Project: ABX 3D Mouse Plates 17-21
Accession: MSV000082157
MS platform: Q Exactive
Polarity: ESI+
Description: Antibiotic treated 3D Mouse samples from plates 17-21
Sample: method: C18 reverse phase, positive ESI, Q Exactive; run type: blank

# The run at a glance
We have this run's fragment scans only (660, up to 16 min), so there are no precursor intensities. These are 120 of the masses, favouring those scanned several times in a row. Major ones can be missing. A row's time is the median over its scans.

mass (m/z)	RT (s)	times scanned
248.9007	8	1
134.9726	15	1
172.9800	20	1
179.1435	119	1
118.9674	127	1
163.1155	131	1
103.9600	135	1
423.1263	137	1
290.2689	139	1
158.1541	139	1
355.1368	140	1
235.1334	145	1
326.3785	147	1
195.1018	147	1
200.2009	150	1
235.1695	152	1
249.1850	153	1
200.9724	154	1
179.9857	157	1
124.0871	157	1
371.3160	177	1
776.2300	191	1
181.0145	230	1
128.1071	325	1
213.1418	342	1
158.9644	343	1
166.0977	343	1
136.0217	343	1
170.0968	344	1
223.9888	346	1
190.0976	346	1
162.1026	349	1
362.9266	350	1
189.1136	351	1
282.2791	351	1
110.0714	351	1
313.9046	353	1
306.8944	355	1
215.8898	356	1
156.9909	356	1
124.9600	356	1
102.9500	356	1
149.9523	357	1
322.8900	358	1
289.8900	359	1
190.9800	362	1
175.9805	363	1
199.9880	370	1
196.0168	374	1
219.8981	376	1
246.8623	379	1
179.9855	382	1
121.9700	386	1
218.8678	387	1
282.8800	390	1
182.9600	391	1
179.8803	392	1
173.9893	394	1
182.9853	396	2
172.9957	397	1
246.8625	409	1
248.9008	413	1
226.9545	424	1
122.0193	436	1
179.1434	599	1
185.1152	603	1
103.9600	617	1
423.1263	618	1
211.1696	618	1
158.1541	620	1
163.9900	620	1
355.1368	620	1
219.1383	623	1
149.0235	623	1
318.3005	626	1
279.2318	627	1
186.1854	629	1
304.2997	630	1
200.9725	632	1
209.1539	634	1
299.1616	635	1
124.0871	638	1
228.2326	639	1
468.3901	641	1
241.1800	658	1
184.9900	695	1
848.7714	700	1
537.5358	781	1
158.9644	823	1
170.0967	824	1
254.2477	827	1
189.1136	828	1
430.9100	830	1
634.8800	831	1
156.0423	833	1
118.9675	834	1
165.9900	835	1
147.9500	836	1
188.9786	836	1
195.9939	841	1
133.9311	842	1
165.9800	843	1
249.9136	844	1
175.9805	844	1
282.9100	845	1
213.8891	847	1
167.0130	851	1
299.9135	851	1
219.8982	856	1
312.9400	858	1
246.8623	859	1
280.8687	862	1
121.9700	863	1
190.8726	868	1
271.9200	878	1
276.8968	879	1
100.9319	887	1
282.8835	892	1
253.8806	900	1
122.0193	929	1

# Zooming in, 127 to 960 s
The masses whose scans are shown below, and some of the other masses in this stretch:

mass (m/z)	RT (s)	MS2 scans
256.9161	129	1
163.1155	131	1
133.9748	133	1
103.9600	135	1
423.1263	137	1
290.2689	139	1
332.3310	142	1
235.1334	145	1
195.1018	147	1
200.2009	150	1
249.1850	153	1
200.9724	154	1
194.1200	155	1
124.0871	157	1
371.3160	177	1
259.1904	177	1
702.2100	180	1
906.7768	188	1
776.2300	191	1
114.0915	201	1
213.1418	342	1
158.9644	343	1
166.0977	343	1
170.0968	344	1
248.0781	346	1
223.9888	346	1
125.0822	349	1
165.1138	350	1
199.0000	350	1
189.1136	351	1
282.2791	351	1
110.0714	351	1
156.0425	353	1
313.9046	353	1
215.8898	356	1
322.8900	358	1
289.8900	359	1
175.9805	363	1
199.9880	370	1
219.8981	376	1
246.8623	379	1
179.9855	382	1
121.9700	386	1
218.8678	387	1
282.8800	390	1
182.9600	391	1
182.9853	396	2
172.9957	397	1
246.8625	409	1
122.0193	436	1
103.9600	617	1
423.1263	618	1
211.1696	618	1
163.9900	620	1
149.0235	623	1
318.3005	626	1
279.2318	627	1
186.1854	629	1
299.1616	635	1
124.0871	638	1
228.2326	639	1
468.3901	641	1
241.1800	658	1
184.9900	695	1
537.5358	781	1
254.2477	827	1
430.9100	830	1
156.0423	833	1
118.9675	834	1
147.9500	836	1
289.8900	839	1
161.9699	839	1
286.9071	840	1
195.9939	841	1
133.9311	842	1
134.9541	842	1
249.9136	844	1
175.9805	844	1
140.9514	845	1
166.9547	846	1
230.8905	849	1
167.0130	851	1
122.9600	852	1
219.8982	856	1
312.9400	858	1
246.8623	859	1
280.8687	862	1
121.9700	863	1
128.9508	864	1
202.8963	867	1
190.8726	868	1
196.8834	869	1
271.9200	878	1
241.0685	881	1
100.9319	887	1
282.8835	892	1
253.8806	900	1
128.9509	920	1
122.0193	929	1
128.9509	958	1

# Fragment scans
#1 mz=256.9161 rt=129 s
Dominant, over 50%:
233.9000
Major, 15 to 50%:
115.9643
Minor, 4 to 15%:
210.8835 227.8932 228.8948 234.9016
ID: Reads as inorganic or metal-containing ion. Estimated probability 0.80.

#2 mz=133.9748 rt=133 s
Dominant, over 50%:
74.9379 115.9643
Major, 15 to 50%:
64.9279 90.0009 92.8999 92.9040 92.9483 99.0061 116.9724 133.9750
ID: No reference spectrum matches. Formula: undetermined. Precursor loses H2O to 115.9643.

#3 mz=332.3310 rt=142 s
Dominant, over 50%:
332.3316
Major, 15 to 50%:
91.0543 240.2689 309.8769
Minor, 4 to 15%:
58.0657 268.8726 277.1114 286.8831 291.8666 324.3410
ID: Likely Benzyl-dimethyl-tetradecylammonium, CCCCCCCCCCCCCC[N+](C)(C)Cc1ccccc1 or a close isomer (C23H42N, [M]+). A better scan would help confirm this. Estimated probability 0.90.
Assigned peaks: 332.3316 C23H42N+ (precursor); 240.2689 C16H34N+ (loss of C7H8); 91.0543 C7H7+; 58.0657 C3H8N+

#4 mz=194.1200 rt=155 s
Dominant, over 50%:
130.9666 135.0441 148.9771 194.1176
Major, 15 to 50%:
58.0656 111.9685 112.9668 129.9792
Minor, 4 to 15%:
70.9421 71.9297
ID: Ion C11H16NO2+, likely [M+H]+ of C11H15NO2; structure open. Much of the strong signal is not assigned to this ion.

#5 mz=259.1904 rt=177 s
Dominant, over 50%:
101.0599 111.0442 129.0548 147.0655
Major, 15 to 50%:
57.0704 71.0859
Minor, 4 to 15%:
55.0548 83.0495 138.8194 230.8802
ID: Likely Mono(2-ethylhexyl) adipate, CCCCC(CC)COC(=O)CCCCC(=O)O or a close isomer (C14H26O4, [M+H]+). Estimated probability 0.83.
Assigned peaks: 147.0655 C6H11O4+ (loss of C8H16); 129.0548 C6H9O3+ (loss of C8H18O); 111.0442 C6H7O2+; 101.0599 C5H9O2+ (loss of C9H18O2); 83.0495 C5H7O+ (loss of C9H20O3); 71.0859 C5H11+ (loss of C9H16O4); 57.0704 C4H9+; 55.0548 C4H7+
Candidates for C14H26O4 [M+H]+, with the chance of each: Mono(2-ethylhexyl) adipate, CCCCC(CC)COC(=O)CCCCC(=O)O (0.24); Diisobutyl adipate, CC(C)COC(=O)CCCCC(=O)OCC(C)C (0.04); not listed (0.72)

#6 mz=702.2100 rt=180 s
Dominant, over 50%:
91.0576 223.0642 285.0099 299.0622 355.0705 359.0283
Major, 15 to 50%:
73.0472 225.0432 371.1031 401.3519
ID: Reads as siloxane background ion. Estimated probability 0.95.

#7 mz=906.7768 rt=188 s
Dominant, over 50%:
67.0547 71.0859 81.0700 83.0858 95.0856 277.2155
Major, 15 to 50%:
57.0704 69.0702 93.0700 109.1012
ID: Tentative composition C55H104NO8+.
Assigned peaks: 277.2155 C18H29O2+; 109.1012 C8H13+; 95.0856 C7H11+; 93.0700 C7H9+; 83.0858 C6H11+; 81.0700 C6H9+; 71.0859 C5H11+; 69.0702 C5H9+; 67.0547 C5H7+; 57.0704 C4H9+

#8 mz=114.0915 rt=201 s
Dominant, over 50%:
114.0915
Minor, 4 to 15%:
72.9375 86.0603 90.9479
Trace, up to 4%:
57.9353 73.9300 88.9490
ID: Ion C6H12NO+, likely [M+H]+ of C6H11NO; structure open.

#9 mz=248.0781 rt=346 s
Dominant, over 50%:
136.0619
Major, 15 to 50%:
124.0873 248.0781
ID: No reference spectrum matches. Formula: undetermined.

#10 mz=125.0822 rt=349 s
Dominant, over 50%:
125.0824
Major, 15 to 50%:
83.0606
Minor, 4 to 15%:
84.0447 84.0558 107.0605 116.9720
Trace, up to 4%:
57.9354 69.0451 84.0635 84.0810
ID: Tentative composition C5H9N4+. Estimated probability 0.88.
Assigned peaks: 125.0824 C5H9N4+ (precursor); 84.0558 C3H6N3+ (loss of C2H3N); 83.0606 C4H7N2+ (loss of CH2N2); 69.0451 C3H5N2+ (loss of C2H4N2)

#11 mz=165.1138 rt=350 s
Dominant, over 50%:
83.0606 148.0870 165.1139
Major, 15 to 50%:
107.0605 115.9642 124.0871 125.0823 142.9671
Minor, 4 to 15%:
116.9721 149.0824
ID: Tentative composition C8H13N4+. Estimated probability 0.80.
Assigned peaks: 165.1139 C8H13N4+ (precursor); 149.0824 C7H9N4+ (loss of CH4); 148.0870 C8H10N3+ (loss of NH3); 125.0823 C5H9N4+ (loss of C3H4); 124.0871 C6H10N3+ (loss of C2H3N); 107.0605 C6H7N2+ (loss of C2H6N2); 83.0606 C4H7N2+ (loss of C4H6N2)

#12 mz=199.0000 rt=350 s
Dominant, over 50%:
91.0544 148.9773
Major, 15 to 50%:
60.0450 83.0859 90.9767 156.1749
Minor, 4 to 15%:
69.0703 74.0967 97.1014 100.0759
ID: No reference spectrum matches. Formula: undetermined.

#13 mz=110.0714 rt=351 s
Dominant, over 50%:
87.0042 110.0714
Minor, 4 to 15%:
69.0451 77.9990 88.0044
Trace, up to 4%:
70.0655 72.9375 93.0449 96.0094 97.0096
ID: Ion C5H8N3+, likely [M+H]+ of C5H7N3; structure open.

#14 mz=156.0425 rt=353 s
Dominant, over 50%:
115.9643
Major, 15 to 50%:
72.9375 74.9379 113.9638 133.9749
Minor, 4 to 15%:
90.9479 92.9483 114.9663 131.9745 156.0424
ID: Reads as inorganic or metal-containing ion. Estimated probability 0.80.

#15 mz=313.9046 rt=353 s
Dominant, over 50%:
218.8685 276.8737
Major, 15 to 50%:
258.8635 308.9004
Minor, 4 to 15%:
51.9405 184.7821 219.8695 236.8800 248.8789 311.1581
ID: Reads as inorganic or metal-containing ion. Estimated probability 0.80.

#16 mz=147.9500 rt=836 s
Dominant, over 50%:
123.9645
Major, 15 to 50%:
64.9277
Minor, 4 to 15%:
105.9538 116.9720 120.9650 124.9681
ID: Reads as inorganic or metal-containing ion. Estimated probability 0.80.

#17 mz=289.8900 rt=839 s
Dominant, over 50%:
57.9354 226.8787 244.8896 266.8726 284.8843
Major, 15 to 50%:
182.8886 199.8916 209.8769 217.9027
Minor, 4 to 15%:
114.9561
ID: Reads as inorganic or metal-containing ion. Estimated probability 0.80.

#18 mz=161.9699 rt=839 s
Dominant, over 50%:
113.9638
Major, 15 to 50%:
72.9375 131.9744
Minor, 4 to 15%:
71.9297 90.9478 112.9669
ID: Reads as inorganic or metal-containing ion. Estimated probability 0.80.

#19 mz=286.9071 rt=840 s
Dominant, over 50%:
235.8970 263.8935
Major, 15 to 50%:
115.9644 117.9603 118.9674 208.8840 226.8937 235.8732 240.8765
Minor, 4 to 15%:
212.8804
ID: Reads as inorganic or metal-containing ion. Estimated probability 0.80.

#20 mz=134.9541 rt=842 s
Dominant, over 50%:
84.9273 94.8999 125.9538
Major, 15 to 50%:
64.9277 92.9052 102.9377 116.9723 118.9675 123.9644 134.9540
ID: Reads as inorganic or metal-containing ion. Estimated probability 0.80.

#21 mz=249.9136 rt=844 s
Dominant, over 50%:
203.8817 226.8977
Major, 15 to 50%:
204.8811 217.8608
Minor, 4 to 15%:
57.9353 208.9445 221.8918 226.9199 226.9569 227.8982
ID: Reads as inorganic or metal-containing ion. Estimated probability 0.80.

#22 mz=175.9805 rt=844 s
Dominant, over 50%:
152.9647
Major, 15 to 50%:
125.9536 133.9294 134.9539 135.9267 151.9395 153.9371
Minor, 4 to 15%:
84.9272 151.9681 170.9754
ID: Reads as inorganic or metal-containing ion. Estimated probability 0.80.

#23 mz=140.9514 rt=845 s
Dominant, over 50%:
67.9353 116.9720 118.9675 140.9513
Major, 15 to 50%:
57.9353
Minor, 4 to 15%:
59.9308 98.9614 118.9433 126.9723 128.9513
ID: Reads as inorganic or metal-containing ion. Estimated probability 0.80.

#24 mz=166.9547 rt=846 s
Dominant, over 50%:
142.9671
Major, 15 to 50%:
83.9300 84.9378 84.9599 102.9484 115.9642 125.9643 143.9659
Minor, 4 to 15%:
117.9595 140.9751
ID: Reads as inorganic or metal-containing ion. Estimated probability 0.80.

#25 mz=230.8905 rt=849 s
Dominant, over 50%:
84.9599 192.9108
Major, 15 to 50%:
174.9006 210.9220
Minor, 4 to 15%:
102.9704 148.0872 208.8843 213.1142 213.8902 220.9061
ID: Reads as inorganic or metal-containing ion. Estimated probability 0.80.

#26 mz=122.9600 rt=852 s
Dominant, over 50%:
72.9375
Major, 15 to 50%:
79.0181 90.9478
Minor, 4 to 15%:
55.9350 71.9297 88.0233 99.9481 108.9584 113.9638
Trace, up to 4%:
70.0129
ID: Reads as inorganic or metal-containing ion. Estimated probability 0.80.

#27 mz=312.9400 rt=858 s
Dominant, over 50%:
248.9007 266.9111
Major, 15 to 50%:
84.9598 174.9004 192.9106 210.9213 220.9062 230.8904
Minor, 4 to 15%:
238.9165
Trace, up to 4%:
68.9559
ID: Reads as inorganic or metal-containing ion. Estimated probability 0.80.

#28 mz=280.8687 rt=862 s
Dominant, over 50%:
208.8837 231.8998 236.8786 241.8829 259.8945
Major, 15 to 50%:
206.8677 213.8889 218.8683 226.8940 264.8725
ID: Reads as inorganic or metal-containing ion. Estimated probability 0.80.

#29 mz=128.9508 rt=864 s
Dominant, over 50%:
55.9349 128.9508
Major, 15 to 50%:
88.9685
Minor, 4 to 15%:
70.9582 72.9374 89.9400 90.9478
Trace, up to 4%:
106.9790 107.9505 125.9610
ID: Reads as inorganic or metal-containing ion. Estimated probability 0.80.

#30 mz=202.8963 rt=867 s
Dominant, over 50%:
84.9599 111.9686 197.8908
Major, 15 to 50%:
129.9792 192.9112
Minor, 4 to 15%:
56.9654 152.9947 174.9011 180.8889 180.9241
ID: Reads as inorganic or metal-containing ion. Estimated probability 0.80.

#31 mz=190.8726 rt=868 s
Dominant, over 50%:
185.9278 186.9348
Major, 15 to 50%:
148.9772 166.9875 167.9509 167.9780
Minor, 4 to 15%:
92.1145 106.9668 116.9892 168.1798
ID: Reads as inorganic or metal-containing ion. Estimated probability 0.80.

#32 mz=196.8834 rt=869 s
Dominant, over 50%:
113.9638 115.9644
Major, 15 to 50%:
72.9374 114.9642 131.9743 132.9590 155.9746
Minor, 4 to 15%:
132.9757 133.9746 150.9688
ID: Reads as inorganic or metal-containing ion. Estimated probability 0.80.

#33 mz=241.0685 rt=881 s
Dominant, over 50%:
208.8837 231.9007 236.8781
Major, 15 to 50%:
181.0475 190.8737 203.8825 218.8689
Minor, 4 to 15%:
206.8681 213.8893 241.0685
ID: The ion is C9H14NaO6+. Much of the strong signal is not assigned to this ion.

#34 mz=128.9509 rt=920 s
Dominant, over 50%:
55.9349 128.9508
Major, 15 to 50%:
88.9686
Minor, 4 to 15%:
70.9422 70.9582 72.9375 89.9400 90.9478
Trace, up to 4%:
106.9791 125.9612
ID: Reads as inorganic or metal-containing ion. Estimated probability 0.80.

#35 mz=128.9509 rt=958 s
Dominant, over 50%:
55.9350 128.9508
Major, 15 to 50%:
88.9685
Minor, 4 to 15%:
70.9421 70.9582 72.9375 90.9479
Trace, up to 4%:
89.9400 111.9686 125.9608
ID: Reads as inorganic or metal-containing ion. Estimated probability 0.80.

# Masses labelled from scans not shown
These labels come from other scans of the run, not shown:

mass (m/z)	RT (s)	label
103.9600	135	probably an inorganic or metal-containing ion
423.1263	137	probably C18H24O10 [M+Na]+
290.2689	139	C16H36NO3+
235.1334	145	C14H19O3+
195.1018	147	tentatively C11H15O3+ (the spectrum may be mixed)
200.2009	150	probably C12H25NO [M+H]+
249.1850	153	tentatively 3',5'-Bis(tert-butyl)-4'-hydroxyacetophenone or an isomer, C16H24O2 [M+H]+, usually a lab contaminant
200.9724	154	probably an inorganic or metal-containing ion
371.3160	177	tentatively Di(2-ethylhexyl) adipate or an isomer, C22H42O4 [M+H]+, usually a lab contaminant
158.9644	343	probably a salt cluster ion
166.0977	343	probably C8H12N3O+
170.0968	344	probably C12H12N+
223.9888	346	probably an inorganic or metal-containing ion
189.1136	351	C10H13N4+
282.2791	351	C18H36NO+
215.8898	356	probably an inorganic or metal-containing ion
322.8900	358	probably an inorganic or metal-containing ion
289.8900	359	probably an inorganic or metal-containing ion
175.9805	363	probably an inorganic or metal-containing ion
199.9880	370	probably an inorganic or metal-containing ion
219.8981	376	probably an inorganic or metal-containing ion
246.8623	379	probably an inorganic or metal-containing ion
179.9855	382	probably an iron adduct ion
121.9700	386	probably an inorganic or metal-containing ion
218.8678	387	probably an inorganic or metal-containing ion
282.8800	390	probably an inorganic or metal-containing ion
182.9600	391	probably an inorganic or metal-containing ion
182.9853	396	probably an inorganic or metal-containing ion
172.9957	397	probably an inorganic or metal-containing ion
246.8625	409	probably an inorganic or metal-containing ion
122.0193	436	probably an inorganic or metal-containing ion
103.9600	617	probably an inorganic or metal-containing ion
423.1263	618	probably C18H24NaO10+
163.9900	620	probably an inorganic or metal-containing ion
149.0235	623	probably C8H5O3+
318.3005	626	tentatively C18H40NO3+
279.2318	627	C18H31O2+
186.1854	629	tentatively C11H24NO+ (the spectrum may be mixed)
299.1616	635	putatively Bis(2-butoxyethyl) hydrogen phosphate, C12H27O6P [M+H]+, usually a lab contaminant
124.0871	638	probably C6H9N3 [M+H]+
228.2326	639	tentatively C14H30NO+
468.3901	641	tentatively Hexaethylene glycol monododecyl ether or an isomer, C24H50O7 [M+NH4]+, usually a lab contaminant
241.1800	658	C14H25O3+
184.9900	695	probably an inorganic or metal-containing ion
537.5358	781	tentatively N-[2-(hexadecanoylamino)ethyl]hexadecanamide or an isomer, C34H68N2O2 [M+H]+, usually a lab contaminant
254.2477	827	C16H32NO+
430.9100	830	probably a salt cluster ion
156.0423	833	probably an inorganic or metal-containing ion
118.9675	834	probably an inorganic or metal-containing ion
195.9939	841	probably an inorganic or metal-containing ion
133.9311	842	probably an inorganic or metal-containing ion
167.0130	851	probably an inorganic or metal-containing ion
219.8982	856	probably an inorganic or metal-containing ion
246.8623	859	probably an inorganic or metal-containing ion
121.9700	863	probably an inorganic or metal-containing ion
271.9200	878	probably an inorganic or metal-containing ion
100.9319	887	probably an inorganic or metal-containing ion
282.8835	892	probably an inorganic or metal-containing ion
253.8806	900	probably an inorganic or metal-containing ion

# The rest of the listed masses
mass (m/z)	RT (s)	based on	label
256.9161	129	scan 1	probably an inorganic or metal-containing ion
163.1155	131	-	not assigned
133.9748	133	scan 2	not assigned
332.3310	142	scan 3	likely Benzyl-dimethyl-tetradecylammonium or an isomer, C23H42N [M]+, usually a lab contaminant
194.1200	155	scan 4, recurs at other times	probably C11H15NO2 [M+H]+ (the spectrum may be mixed) (perhaps background, or a peak's tail)
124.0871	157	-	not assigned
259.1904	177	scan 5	likely Mono(2-ethylhexyl) adipate or an isomer, C14H26O4 [M+H]+, usually a lab contaminant
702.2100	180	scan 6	probably a siloxane background ion
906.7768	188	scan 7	tentatively C55H104NO8+
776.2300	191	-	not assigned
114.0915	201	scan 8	probably C6H11NO [M+H]+
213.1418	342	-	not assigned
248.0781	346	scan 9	not assigned
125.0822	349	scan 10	tentatively C5H9N4+
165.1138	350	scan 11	tentatively C8H13N4+
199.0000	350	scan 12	not assigned
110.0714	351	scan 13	probably C5H7N3 [M+H]+
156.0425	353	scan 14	probably an inorganic or metal-containing ion
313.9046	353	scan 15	probably an inorganic or metal-containing ion
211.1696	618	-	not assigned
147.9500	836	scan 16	probably an inorganic or metal-containing ion
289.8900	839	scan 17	probably an inorganic or metal-containing ion
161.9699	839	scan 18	probably an inorganic or metal-containing ion
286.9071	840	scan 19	probably an inorganic or metal-containing ion
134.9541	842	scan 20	probably an inorganic or metal-containing ion
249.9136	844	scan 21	probably an inorganic or metal-containing ion
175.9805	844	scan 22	probably an inorganic or metal-containing ion
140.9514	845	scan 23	probably an inorganic or metal-containing ion
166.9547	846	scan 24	probably an inorganic or metal-containing ion
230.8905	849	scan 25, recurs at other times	probably an inorganic or metal-containing ion (perhaps background, or a peak's tail)
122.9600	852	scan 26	probably an inorganic or metal-containing ion
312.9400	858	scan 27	probably an inorganic or metal-containing ion
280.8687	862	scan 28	probably an inorganic or metal-containing ion
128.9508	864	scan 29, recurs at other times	probably an inorganic or metal-containing ion (perhaps background, or a peak's tail)
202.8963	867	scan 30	probably an inorganic or metal-containing ion
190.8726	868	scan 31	probably an inorganic or metal-containing ion
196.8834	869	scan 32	probably an inorganic or metal-containing ion
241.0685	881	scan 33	probably C9H14NaO6+ (the spectrum may be mixed)
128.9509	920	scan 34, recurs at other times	probably an inorganic or metal-containing ion (perhaps background, or a peak's tail)
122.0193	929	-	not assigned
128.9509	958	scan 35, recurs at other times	probably an inorganic or metal-containing ion (perhaps background, or a peak's tail)